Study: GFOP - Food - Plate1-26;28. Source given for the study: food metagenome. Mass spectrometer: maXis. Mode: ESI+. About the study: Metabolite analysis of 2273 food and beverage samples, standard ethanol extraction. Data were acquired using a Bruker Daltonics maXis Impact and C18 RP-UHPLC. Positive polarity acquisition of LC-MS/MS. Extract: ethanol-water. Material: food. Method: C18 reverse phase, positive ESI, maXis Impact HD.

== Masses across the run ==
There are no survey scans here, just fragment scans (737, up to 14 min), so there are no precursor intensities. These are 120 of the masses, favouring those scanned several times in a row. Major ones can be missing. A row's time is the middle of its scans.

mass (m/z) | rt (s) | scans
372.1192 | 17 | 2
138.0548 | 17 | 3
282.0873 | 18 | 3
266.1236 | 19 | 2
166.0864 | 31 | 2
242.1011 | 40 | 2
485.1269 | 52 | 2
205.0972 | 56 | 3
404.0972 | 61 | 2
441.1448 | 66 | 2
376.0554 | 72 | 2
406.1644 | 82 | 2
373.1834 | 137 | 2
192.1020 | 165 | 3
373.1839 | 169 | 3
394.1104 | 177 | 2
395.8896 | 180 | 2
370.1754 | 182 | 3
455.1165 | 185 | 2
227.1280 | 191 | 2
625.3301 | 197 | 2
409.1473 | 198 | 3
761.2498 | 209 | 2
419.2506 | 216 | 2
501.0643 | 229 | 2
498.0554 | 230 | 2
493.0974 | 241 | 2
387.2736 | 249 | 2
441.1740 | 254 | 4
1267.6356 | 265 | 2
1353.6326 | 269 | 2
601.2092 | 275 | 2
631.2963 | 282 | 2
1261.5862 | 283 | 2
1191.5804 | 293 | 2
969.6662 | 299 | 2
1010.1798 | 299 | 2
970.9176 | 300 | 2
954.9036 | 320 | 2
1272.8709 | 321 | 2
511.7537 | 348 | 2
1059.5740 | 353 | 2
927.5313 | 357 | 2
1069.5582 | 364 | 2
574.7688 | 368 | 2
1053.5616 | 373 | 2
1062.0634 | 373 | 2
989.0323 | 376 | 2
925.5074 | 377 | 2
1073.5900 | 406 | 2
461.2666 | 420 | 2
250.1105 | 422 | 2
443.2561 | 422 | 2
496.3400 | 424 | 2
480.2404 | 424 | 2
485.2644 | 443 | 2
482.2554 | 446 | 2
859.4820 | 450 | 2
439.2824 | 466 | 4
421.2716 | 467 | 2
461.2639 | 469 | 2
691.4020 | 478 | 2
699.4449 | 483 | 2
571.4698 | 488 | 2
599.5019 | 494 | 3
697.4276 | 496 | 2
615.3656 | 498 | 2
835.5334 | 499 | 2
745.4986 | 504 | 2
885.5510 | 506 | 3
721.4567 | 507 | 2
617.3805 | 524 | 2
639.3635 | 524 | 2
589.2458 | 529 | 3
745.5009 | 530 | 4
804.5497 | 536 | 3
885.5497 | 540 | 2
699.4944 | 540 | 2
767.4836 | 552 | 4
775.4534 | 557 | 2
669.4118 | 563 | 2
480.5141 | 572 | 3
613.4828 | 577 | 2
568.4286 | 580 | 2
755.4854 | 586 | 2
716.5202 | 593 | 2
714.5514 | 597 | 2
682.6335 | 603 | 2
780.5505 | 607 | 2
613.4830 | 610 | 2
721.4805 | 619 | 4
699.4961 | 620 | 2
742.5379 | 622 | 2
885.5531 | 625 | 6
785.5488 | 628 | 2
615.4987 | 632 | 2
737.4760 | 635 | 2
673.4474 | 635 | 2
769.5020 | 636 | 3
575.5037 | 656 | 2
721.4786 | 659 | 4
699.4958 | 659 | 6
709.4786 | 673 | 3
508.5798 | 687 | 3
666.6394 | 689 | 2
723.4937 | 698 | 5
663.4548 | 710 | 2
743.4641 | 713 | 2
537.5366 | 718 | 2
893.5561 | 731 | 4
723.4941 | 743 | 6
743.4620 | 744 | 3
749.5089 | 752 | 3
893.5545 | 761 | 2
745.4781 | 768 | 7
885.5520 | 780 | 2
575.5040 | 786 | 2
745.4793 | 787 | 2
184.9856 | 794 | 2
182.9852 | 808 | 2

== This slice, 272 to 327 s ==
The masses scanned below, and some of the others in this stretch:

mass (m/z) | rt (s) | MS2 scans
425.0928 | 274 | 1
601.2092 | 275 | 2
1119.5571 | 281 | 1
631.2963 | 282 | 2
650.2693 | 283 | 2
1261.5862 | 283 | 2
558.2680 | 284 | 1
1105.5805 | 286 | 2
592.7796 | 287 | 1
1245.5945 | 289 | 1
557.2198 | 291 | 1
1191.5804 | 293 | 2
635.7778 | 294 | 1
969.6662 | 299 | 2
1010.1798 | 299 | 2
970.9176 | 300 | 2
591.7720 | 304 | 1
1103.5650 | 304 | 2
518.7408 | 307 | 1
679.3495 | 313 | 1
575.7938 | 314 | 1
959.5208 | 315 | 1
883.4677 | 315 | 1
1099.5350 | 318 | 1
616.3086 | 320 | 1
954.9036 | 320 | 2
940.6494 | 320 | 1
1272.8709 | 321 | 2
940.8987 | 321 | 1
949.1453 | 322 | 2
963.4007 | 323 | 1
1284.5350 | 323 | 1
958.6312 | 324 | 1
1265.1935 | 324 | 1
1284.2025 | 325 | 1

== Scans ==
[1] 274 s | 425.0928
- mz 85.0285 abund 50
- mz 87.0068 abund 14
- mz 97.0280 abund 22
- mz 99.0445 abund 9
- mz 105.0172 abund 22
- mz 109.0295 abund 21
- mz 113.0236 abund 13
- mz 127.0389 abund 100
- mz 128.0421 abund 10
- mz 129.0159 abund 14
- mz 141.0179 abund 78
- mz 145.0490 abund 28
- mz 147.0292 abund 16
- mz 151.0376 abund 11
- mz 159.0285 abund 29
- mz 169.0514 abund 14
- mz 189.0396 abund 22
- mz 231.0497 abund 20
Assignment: Ion C15H21O14+, likely [M+H]+ of C15H20O14; structure open.
Peaks:
m/z 231.0497 C9H11O7+
m/z 189.0396 C7H9O6+
m/z 159.0285 C6H7O5+
m/z 147.0292 C5H7O5+
m/z 145.0490 C6H9O4+
m/z 141.0179 C6H5O4+
m/z 127.0389 C6H7O3+
m/z 113.0236 C5H5O3+
m/z 105.0172 C3H5O4+
m/z 99.0445 C5H7O2+
m/z 97.0280 C5H5O2+
m/z 87.0068 C3H3O3+
m/z 85.0285 C4H5O2+

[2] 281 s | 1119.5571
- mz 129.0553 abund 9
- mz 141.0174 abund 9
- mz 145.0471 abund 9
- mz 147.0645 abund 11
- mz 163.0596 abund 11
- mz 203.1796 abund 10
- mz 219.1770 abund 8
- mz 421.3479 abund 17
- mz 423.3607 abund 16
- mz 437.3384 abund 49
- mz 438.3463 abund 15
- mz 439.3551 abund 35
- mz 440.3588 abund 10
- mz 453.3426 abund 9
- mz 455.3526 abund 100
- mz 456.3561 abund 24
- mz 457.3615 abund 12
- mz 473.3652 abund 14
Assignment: Ion C54H87O24+, likely [M+H]+ of C54H86O24; structure open.
Peaks:
m/z 455.3526 C30H47O3+
m/z 453.3426 C23H49O8+
m/z 439.3551 C30H47O2+
m/z 423.3607 C30H47O+
m/z 203.1796 C15H23+
m/z 163.0596 C6H11O5+
m/z 147.0645 C6H11O4+
m/z 141.0174 C6H5O4+
m/z 129.0553 C6H9O3+
Structure candidates for C54H86O24 [M+H]+, most likely first:
18% CC1OC(OC2C(OC3C(OC4CCC5(C)C(CCC6(C)C5CC=C5C7CC(C)(COC8OC(CO)C(O)C(O)C8O)CC(=O)C7(C)CCC56C)C4(C)CO)OC(C(=O)O)C(O)C3O)OC(CO)C(O)C2O)C(O)C(O)C1O
82% something else

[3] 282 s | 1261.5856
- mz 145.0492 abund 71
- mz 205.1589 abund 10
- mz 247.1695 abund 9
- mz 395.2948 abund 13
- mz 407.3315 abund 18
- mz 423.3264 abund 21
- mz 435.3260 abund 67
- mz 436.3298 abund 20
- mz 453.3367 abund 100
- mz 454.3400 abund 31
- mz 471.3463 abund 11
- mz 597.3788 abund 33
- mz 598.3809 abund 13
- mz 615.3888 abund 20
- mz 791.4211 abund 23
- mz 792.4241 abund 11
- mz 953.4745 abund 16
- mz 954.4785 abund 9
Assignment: Tentatively Ladyginoside D, CC1(C)CCC2(C(=O)OC3OC(COC4OC(CO)C(OC5OC(CO)C(O)C(O)C5O)C(O)C4O)C(O)C(O)C3O)CCC3(C)C(=CCC4C5(C)CCC(OC6OC(C(=O)O)C(OC7OC(CO)C(O)C(O)C7O)C(O)C6O)C(C)(CO)C5CCC43C)C2C1 or a related isomer (C60H96O30, [M+H-2H2O]+).
Peaks:
m/z 953.4745 C48H73O19+
m/z 791.4211 C42H63O14+
m/z 471.3463 C30H47O4+
m/z 453.3367 C30H45O3+
m/z 435.3260 C30H43O2+
m/z 423.3264 C29H43O2+
m/z 407.3315 C29H43O+
m/z 395.2948 C27H39O2+
m/z 247.1695 C16H23O2+
m/z 205.1589 C14H21O+
m/z 145.0492 C6H9O4+

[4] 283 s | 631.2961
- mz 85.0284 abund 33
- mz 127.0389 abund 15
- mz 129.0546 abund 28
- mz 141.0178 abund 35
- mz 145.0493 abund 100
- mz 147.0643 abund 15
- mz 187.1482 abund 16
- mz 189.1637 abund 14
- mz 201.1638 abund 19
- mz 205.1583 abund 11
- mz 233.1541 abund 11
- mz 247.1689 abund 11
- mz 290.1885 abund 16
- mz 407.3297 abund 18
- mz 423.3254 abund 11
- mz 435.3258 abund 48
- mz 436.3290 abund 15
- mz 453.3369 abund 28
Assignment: Fragments with one fitting formula: 145.0493 C6H9O4+, 141.0178 C6H5O4+, 129.0546 C6H9O3+, 127.0389 C6H7O3+, 85.0284 C4H5O2+.

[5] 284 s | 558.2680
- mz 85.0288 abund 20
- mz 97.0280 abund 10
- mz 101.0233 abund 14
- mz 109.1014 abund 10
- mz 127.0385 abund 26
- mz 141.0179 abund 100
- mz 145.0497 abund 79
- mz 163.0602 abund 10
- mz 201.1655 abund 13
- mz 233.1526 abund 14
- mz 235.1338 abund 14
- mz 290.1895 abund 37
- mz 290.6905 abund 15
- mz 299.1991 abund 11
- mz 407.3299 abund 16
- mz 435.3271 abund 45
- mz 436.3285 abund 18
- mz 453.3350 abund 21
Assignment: Fragments with one fitting formula: 163.0602 C6H11O5+, 145.0497 C6H9O4+, 141.0179 C6H5O4+, 127.0385 C6H7O3+, 109.1014 C8H13+, 101.0233 C4H5O3+, 97.0280 C5H5O2+.

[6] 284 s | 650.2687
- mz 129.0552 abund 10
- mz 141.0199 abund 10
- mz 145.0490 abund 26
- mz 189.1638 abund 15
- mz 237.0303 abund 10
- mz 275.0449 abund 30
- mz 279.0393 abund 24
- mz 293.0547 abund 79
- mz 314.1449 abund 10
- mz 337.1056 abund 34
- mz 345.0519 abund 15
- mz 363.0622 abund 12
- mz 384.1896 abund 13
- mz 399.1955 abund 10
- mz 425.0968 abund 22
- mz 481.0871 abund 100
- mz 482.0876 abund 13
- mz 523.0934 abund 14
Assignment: Not annotated.

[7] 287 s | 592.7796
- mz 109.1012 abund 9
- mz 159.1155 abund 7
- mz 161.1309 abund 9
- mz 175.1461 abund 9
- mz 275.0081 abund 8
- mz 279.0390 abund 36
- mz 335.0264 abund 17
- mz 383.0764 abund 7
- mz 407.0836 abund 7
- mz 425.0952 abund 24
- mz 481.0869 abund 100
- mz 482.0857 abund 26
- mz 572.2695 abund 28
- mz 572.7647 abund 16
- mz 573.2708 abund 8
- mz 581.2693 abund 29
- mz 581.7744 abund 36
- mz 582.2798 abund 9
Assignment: Fragments with one fitting formula: 109.1012 C8H13+.

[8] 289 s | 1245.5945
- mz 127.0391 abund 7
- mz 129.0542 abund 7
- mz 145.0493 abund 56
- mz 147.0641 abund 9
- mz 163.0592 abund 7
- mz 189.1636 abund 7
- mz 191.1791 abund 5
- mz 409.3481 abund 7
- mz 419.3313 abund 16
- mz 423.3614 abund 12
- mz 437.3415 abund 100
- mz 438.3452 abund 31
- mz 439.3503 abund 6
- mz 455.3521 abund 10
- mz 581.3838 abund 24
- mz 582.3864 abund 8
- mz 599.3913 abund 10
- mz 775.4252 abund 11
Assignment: Fragments with one fitting formula: 145.0493 C6H9O4+, 129.0542 C6H9O3+, 127.0391 C6H7O3+.

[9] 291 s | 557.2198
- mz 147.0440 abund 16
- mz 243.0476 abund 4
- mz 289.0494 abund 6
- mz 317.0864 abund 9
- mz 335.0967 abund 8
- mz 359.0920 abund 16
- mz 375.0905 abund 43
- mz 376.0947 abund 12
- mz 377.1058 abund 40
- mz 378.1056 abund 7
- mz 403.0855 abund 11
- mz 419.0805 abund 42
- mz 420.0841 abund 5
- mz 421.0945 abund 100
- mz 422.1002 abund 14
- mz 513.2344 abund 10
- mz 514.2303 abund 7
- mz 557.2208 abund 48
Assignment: Best ion formula, uncertain: C24H38NaO13+.
Peaks:
m/z 557.2208 C24H38NaO13+ (precursor)
m/z 421.0945 C14H22NaO13+
m/z 403.0855 C16H19O12+
m/z 377.1058 C13H22NaO11+
m/z 375.0905 C15H19O11+
m/z 335.0967 C13H19O10+
m/z 317.0864 C13H17O9+
m/z 243.0476 C8H12NaO7+
m/z 147.0440 C9H7O2+

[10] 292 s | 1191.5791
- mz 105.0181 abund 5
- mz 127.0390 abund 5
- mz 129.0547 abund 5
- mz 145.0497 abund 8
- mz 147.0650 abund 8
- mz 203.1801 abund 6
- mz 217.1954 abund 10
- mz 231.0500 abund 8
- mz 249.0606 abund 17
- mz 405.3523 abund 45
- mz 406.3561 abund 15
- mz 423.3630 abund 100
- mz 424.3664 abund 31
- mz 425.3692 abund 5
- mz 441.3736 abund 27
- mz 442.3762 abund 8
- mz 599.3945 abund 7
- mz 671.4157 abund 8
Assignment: The ion is C57H91O26+. This scan alone may not settle the call.

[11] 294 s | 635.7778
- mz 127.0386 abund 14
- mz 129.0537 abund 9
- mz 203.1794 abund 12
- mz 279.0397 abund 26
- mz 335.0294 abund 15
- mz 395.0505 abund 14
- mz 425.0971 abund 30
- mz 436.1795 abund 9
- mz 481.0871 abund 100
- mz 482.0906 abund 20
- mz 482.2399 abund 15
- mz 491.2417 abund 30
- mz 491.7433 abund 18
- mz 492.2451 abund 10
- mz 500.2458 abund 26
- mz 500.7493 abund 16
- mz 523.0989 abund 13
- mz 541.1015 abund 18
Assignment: Fragments with one fitting formula: 127.0386 C6H7O3+.

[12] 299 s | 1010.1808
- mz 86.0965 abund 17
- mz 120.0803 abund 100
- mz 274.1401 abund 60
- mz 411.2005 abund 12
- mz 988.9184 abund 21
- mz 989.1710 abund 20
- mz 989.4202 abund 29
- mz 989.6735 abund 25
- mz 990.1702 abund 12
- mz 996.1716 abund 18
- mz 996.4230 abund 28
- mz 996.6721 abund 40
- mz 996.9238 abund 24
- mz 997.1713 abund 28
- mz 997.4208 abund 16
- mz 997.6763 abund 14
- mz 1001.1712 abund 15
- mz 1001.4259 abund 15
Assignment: Neutral losses: HF to 990.1702. Fragments with one fitting formula: 120.0803 C8H10N+, 86.0965 C5H12N+.

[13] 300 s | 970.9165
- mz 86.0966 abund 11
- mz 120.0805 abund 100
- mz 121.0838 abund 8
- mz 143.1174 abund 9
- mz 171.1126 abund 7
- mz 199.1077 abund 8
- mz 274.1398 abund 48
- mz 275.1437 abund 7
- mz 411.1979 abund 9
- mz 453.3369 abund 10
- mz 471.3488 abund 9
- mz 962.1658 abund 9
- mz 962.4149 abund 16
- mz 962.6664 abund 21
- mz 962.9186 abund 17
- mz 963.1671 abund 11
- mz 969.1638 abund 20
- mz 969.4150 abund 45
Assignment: Fragments with one fitting formula: 171.1126 C8H15N2O2+, 143.1174 C7H15N2O+, 120.0805 C8H10N+, 86.0966 C5H12N+.

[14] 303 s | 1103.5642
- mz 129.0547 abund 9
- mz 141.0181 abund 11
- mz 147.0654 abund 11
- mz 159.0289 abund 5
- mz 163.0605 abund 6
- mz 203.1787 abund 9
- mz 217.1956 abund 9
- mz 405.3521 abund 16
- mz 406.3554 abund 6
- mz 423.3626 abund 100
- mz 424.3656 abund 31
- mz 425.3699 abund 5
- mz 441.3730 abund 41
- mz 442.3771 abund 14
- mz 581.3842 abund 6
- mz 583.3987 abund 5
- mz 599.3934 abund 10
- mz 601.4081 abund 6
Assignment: Tentatively CC1OC(OC2C(OC3C(OC4CCC5(C)C(CCC6(C)C5CC=C5C7CC(C)(C)C(OC8OC(C)C(O)C(O)C8O)CC7(C)CCC56C)C4(C)CO)OC(C(=O)O)C(O)C3O)OC(C(=O)O)C(O)C2O)C(O)C(O)C1O or a related isomer (C54H86O23, [M+H]+). Likely class: Prenol lipids.
Peaks:
m/z 441.3730 C30H49O2+
m/z 423.3626 C30H47O+
m/z 405.3521 C30H45+
m/z 217.1956 C16H25+
m/z 203.1787 C15H23+
m/z 163.0605 C6H11O5+
m/z 159.0289 C6H7O5+
m/z 147.0654 C6H11O4+
m/z 141.0181 C6H5O4+
m/z 129.0547 C6H9O3+

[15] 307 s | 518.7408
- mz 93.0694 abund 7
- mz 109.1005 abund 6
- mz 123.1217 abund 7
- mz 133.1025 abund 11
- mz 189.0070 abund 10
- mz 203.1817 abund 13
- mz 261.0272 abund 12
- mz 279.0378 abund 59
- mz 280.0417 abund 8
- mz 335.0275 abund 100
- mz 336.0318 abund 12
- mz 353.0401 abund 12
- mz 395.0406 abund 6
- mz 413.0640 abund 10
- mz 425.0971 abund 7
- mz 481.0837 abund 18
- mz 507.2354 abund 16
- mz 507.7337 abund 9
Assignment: Fragments with one fitting formula: 109.1005 C8H13+, 93.0694 C7H9+.

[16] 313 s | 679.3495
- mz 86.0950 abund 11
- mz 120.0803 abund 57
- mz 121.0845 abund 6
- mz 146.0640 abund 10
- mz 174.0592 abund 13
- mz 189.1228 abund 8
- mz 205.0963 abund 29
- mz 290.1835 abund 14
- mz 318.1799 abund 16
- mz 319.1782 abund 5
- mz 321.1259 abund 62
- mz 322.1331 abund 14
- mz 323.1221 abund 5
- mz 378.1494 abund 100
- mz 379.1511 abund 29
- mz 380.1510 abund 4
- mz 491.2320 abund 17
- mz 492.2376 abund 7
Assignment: Best ion formula, uncertain: C40H47N4O6+.
Peaks:
m/z 491.2320 C32H31N2O3+
m/z 378.1494 C26H20NO2+
m/z 322.1331 C22H16N3+
m/z 318.1799 C17H24N3O3+
m/z 205.0963 C11H13N2O2+
m/z 189.1228 C8H17N2O3+
m/z 120.0803 C8H10N+

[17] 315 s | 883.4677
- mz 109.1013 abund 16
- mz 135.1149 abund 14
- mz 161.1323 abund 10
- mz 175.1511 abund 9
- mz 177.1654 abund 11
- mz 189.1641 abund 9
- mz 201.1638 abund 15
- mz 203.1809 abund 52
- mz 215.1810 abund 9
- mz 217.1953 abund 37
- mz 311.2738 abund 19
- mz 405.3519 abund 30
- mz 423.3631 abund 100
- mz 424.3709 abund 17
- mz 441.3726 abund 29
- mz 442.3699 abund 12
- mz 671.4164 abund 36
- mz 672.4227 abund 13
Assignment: Best ion formula, uncertain: C45H71O17+.

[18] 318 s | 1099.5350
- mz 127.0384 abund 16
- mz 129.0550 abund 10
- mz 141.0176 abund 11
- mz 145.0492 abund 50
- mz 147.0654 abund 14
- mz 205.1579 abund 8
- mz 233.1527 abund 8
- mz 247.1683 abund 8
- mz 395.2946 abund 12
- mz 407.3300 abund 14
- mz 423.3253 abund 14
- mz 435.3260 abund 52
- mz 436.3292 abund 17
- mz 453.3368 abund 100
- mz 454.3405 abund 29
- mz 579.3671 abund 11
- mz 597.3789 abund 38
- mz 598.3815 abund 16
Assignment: Best ion formula, uncertain: C54H83O23+.
Peaks:
m/z 453.3368 C30H45O3+
m/z 435.3260 C30H43O2+
m/z 423.3253 C29H43O2+
m/z 407.3300 C29H43O+
m/z 395.2946 C27H39O2+
m/z 247.1683 C16H23O2+
m/z 233.1527 C15H21O2+
m/z 205.1579 C14H21O+
m/z 147.0654 C6H11O4+
m/z 145.0492 C6H9O4+
m/z 141.0176 C6H5O4+
m/z 129.0550 C6H9O3+
m/z 127.0384 C6H7O3+

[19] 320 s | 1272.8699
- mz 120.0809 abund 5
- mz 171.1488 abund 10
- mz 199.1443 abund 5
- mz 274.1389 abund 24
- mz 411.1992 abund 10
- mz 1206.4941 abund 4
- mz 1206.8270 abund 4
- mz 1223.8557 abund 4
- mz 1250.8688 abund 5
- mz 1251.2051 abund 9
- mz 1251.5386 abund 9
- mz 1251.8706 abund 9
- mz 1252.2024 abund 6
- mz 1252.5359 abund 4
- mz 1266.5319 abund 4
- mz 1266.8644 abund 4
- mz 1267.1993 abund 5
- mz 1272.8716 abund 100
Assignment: Fragments with one fitting formula: 171.1488 C9H19N2O+, 120.0809 C8H10N+.

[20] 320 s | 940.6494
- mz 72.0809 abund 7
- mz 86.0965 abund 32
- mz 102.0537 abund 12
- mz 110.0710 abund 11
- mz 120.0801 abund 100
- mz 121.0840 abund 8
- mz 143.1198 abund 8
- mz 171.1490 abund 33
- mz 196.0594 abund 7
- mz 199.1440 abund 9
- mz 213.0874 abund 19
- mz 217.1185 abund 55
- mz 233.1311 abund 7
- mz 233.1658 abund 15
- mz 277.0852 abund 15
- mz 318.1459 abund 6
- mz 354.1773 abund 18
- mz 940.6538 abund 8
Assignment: Fragments with one fitting formula: 171.1490 C9H19N2O+, 120.0801 C8H10N+, 110.0710 C5H8N3+, 86.0965 C5H12N+, 72.0809 C4H10N+.

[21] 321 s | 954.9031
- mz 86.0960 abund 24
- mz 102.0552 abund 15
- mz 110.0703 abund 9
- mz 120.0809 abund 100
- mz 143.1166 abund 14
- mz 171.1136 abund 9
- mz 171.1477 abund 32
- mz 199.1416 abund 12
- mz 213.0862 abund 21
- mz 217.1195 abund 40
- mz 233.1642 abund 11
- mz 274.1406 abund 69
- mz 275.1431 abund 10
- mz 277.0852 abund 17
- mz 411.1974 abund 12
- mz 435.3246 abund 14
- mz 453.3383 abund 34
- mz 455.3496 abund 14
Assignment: Fragments with one fitting formula: 120.0809 C8H10N+, 102.0552 C4H8NO2+, 86.0960 C5H12N+.

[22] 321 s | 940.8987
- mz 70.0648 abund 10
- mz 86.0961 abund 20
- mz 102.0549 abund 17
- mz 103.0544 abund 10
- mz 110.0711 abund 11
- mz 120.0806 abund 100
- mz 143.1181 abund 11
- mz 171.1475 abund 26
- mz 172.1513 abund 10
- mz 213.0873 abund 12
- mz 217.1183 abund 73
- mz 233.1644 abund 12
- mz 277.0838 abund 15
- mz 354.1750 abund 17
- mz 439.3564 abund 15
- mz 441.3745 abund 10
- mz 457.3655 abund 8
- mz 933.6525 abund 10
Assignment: Fragments with one fitting formula: 143.1181 C7H15N2O+, 120.0806 C8H10N+, 110.0711 C5H8N3+, 103.0544 C8H7+, 102.0549 C4H8NO2+, 86.0961 C5H12N+, 70.0648 C4H8N+.

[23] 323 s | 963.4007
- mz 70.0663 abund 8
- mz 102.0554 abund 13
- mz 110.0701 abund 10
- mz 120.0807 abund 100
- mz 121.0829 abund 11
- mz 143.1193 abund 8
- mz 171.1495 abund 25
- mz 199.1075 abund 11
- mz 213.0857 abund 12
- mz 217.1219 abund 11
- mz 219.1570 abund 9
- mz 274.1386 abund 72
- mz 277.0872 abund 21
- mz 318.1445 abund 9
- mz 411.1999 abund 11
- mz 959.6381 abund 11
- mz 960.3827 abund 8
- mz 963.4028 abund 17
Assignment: Fragments with one fitting formula: 171.1495 C9H19N2O+, 120.0807 C8H10N+.

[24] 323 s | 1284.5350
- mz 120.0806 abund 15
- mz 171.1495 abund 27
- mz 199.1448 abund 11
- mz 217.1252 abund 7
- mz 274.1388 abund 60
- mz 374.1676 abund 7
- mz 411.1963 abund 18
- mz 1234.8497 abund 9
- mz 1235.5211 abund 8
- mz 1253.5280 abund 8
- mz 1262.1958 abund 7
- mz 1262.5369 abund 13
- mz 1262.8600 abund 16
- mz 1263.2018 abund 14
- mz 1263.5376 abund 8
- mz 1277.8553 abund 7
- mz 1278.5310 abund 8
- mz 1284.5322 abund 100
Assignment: Fragments with one fitting formula: 171.1495 C9H19N2O+, 120.0806 C8H10N+.

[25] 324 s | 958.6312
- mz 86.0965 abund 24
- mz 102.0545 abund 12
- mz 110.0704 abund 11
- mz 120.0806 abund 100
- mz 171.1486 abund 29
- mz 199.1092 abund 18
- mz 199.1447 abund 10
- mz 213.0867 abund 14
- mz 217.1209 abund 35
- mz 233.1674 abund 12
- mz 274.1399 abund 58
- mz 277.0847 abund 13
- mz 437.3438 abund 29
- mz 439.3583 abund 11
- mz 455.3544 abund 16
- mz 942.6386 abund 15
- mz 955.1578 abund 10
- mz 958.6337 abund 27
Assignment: Fragments with one fitting formula: 171.1486 C9H19N2O+, 120.0806 C8H10N+, 102.0545 C4H8NO2+, 86.0965 C5H12N+.

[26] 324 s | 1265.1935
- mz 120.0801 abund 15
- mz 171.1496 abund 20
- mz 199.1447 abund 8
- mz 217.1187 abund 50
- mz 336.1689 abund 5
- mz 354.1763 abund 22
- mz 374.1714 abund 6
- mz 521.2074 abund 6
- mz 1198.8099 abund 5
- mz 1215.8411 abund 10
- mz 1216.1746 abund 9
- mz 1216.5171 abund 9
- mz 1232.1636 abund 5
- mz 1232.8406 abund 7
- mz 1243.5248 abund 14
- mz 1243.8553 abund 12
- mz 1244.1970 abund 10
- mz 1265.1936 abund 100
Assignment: Fragments with one fitting formula: 120.0801 C8H10N+.

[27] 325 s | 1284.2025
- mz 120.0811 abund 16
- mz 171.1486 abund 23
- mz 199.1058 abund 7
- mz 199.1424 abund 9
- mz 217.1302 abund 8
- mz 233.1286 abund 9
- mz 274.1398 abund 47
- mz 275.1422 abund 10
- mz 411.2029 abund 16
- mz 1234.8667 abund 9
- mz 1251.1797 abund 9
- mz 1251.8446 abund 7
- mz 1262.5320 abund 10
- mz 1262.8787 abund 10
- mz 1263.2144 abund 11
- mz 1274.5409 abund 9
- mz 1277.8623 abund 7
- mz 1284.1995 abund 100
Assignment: Fragments with one fitting formula: 171.1486 C9H19N2O+, 120.0811 C8H10N+.

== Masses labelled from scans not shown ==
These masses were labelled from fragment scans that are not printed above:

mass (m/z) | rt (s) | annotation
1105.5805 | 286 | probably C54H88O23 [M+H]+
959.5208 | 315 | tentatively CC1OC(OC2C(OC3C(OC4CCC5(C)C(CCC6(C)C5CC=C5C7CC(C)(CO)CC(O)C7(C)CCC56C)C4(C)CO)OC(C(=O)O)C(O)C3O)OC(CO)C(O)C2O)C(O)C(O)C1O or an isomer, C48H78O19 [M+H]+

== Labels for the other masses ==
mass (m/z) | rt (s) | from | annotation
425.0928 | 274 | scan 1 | probably C15H20O14 [M+H]+
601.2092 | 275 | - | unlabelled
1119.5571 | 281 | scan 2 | probably C54H86O24 [M+H]+
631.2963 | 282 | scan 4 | unlabelled
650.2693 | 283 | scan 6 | unlabelled
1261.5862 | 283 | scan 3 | tentatively Ladyginoside D or an isomer, C60H96O30 [M+H-2H2O]+
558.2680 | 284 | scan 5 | unlabelled
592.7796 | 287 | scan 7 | unlabelled
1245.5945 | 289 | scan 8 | unlabelled
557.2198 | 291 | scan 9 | tentatively C24H38NaO13+
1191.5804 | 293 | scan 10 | probably C57H91O26+
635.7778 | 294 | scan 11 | unlabelled
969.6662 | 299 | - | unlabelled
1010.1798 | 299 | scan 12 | unlabelled
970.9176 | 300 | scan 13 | unlabelled
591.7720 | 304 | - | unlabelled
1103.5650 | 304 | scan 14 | tentatively CC1OC(OC2C(OC3C(OC4CCC5(C)C(CCC6(C)C5CC=C5C7CC(C)(C)C(OC8OC(C)C(O)C(O)C8O)CC7(C)CCC56C)C4(C)CO)OC(C(=O)O)C(O)C3O)OC(C(=O)O)C(O)C2O)C(O)C(O)C1O or an isomer, C54H86O23 [M+H]+
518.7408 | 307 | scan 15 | unlabelled
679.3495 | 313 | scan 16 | tentatively C40H47N4O6+
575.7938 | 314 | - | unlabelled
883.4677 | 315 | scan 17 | tentatively C45H71O17+
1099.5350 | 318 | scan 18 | tentatively C54H83O23+
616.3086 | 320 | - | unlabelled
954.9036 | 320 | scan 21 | unlabelled
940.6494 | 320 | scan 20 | unlabelled
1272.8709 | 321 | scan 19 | unlabelled
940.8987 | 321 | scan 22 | unlabelled
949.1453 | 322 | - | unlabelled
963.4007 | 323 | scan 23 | unlabelled
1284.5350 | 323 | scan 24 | unlabelled
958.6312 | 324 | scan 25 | unlabelled
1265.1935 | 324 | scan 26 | unlabelled
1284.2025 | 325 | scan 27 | unlabelled